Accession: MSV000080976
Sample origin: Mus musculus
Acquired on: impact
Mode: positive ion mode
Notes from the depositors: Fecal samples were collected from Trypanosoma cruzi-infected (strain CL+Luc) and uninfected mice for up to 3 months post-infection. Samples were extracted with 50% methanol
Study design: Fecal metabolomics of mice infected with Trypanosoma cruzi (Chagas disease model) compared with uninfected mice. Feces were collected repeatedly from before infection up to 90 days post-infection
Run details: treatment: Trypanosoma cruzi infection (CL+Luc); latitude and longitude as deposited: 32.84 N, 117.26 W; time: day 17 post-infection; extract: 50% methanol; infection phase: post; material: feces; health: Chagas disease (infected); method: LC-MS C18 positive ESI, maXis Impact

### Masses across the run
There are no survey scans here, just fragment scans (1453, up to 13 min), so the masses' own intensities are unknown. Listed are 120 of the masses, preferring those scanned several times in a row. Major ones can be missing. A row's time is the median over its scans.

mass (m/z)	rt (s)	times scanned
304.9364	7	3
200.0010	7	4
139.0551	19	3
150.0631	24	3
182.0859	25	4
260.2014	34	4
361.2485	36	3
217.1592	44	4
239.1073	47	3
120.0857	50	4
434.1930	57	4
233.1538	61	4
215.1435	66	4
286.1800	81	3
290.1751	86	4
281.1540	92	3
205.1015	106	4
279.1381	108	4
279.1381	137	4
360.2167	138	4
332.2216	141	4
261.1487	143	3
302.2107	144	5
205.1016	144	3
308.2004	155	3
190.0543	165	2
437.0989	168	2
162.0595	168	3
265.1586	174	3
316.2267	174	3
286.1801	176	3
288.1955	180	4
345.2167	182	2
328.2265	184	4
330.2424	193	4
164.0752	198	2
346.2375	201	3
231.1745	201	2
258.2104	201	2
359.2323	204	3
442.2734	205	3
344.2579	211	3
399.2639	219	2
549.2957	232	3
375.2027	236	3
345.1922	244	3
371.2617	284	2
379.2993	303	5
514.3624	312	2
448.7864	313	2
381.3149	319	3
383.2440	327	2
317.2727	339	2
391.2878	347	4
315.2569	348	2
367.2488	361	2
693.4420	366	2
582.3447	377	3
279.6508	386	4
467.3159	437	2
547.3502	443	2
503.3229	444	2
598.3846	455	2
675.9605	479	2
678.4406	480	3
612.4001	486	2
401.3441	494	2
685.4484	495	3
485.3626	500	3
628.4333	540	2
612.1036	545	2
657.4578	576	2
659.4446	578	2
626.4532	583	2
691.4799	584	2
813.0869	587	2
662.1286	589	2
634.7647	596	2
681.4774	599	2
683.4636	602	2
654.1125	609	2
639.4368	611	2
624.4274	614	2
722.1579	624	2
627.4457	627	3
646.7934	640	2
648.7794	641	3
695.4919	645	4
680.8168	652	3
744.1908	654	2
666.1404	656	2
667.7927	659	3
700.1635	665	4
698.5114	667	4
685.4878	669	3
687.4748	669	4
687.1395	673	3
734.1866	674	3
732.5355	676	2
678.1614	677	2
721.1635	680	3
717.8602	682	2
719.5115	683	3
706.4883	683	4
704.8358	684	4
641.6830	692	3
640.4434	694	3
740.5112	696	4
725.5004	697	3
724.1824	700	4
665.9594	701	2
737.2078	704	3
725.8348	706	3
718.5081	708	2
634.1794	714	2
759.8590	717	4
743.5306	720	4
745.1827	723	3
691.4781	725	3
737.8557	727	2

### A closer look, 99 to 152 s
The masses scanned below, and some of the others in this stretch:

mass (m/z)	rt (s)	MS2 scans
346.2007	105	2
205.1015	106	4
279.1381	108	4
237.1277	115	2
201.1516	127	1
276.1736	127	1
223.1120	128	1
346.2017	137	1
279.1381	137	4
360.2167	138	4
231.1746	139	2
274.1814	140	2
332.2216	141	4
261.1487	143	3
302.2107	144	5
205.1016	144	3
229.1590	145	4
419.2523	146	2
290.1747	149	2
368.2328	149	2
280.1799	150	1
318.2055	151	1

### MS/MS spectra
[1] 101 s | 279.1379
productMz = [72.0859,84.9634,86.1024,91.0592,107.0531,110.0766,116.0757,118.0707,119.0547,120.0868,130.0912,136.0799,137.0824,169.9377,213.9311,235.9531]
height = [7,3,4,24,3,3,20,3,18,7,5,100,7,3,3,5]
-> Best ion formula, uncertain: C14H19N2O4+. This scan alone may not settle the call. Much of the strong signal is not assigned to this ion.

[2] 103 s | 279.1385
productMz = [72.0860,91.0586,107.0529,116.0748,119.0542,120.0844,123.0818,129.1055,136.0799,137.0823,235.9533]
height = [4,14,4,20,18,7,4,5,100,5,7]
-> Candidate ion formulas, none certain: C11H23N2O4S+ 0.15. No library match.

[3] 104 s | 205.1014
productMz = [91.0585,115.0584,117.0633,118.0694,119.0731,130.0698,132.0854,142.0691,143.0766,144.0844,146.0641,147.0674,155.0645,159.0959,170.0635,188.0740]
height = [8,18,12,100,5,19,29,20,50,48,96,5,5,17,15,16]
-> Likely formula C11H12N2O2 ([M+H]+, ion C11H13N2O2+). Much of the strong signal is not assigned to this ion.

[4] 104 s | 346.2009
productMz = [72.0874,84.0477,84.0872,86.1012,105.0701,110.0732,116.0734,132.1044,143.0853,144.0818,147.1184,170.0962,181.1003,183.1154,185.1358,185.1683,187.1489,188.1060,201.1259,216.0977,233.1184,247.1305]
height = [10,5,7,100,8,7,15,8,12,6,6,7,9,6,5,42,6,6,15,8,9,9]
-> Best ion formula, uncertain: C15H28N3O6+. Much of the strong signal is not assigned to this ion.

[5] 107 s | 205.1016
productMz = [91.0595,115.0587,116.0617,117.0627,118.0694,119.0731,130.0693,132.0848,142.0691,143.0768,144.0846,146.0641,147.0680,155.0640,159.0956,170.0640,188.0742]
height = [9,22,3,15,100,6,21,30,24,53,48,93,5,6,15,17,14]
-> Likely formula C11H12N2O2 ([M+H]+, ion C11H13N2O2+). Much of the strong signal is not assigned to this ion.

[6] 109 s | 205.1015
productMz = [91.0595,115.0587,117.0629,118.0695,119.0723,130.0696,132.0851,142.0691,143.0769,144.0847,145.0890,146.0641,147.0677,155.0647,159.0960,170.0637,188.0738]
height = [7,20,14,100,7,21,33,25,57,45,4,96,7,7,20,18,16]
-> Likely formula C11H12N2O2 ([M+H]+, ion C11H13N2O2+). Much of the strong signal is not assigned to this ion.

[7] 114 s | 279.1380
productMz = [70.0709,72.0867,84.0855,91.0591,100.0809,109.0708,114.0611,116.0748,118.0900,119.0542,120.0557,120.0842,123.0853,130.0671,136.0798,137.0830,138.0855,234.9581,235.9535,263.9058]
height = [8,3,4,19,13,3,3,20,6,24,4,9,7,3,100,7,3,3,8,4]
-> Best ion formula, uncertain: C14H19N2O4+. This scan alone may not settle the call. Much of the strong signal is not assigned to this ion.

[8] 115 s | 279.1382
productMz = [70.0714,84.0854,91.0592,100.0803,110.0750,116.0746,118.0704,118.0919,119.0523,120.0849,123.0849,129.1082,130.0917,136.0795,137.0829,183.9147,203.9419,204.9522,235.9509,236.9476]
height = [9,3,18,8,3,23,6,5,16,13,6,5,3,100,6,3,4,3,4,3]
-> Best ion formula, uncertain: C14H19N2O4+. This scan alone may not settle the call. Much of the strong signal is not assigned to this ion.

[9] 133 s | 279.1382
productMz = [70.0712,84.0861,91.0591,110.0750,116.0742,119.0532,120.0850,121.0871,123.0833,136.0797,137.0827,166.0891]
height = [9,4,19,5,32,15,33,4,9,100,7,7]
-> Best ion formula, uncertain: C14H19N2O4+. This scan alone may not settle the call. Much of the strong signal is not assigned to this ion.

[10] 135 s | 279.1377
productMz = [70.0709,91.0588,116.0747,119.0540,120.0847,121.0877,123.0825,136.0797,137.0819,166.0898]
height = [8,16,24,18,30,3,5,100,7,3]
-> Best ion formula, uncertain: C14H19N2O4+. This scan alone may not settle the call. Much of the strong signal is not assigned to this ion.

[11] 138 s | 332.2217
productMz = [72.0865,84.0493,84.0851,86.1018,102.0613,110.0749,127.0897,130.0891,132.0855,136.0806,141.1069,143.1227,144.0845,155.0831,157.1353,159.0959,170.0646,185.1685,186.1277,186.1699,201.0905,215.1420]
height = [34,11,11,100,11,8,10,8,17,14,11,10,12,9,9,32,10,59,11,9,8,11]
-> Best ion formula, uncertain: C15H30N3O5+. This ion alone may not settle the call. Much of the strong signal is not assigned to this ion.

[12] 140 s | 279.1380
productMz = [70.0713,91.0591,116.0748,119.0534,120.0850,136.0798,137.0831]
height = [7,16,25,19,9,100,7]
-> Best ion formula, uncertain: C14H19N2O4+. This scan alone may not settle the call. Much of the strong signal is not assigned to this ion.

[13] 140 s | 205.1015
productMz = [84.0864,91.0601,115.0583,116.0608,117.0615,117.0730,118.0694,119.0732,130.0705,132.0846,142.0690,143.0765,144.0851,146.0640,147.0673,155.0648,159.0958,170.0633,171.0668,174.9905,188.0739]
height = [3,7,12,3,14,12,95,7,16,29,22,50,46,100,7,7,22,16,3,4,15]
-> Likely formula C11H12N2O2 ([M+H]+, ion C11H13N2O2+). Much of the strong signal is not assigned to this ion.

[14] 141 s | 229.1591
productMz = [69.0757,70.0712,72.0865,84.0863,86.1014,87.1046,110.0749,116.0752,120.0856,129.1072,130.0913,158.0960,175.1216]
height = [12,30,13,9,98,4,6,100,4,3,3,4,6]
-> Best ion formula, uncertain: C16H21O+. Possibly formed in the source. Much of the strong signal is not assigned to this ion.

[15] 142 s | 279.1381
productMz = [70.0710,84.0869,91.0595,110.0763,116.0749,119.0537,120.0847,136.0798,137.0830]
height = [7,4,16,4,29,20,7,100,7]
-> Best ion formula, uncertain: C14H19N2O4+. This scan alone may not settle the call. Much of the strong signal is not assigned to this ion.

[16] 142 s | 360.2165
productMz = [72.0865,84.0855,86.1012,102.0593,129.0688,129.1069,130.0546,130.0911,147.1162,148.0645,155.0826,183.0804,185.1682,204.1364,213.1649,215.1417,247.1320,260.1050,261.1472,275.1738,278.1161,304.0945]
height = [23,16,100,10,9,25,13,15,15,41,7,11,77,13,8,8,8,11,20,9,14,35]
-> Best ion formula, uncertain: C16H30N3O6+. This scan alone may not settle the call. Much of the strong signal is not assigned to this ion.

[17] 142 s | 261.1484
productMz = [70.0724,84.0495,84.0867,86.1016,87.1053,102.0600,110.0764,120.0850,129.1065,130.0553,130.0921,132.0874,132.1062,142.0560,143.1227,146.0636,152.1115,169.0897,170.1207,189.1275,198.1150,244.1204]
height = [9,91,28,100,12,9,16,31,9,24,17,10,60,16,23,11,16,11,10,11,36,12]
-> Losses from the precursor: NH3 to 244.1204, C5H7NO3 to 132.1062. No formula scored well. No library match.

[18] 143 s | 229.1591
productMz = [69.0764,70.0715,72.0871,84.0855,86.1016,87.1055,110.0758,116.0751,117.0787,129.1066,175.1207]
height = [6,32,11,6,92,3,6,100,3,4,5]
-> Best ion formula, uncertain: C16H21O+. Possibly formed in the source. Much of the strong signal is not assigned to this ion.

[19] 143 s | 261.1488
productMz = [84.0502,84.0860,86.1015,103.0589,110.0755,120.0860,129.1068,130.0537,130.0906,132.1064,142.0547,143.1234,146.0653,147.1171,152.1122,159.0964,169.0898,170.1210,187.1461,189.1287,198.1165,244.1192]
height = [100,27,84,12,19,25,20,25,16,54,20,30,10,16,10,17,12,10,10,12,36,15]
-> Losses from the precursor: C2H2O3 to 187.1461, C5H7NO3 to 132.1064, C5H8O4 to 129.1068. No formula scored well. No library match.

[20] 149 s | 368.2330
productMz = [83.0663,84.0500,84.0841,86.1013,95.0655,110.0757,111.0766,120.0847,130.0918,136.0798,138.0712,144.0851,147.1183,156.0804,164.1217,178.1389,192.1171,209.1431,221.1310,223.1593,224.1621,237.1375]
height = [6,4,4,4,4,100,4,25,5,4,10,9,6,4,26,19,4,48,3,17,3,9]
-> Likely formula C17H29N5O4 ([M+H]+, ion C17H30N5O4+). Much of the strong signal is not assigned to this ion.

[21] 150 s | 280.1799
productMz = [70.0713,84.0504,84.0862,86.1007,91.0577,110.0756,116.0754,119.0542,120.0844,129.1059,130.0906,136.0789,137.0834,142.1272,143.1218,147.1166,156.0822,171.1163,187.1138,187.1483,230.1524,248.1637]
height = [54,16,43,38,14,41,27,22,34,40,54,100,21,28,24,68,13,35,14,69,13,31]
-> No formula scored well. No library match.

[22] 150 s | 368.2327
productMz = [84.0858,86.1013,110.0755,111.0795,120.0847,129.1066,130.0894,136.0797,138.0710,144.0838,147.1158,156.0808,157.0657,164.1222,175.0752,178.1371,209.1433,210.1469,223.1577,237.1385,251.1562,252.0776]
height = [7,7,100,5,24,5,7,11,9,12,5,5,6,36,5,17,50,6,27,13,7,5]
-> Ion formula C17H30N5O4+; adduct and structure open. Much of the strong signal is not assigned to this ion.

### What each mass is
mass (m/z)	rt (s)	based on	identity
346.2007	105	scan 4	tentatively C15H28N3O6+ (the spectrum may be mixed)
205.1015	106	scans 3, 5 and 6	probably C11H12N2O2 [M+H]+ (the spectrum may be mixed)
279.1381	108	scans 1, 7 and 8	tentatively C14H19N2O4+ (the spectrum may be mixed)
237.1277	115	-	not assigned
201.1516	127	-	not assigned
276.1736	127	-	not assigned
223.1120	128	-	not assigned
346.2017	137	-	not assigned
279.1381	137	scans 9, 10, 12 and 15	tentatively C14H19N2O4+ (the spectrum may be mixed)
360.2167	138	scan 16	tentatively C16H30N3O6+ (the spectrum may be mixed)
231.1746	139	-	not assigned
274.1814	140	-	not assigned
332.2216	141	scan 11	tentatively C15H30N3O5+ (the spectrum may be mixed)
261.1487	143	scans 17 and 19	not assigned
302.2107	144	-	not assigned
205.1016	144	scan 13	probably C11H12N2O2 [M+H]+ (the spectrum may be mixed)
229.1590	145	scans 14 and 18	tentatively C16H21O+ (the spectrum may be mixed)
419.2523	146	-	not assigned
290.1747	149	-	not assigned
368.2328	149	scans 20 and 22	probably C17H29N5O4 [M+H]+ (the spectrum may be mixed)
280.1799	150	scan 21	not assigned
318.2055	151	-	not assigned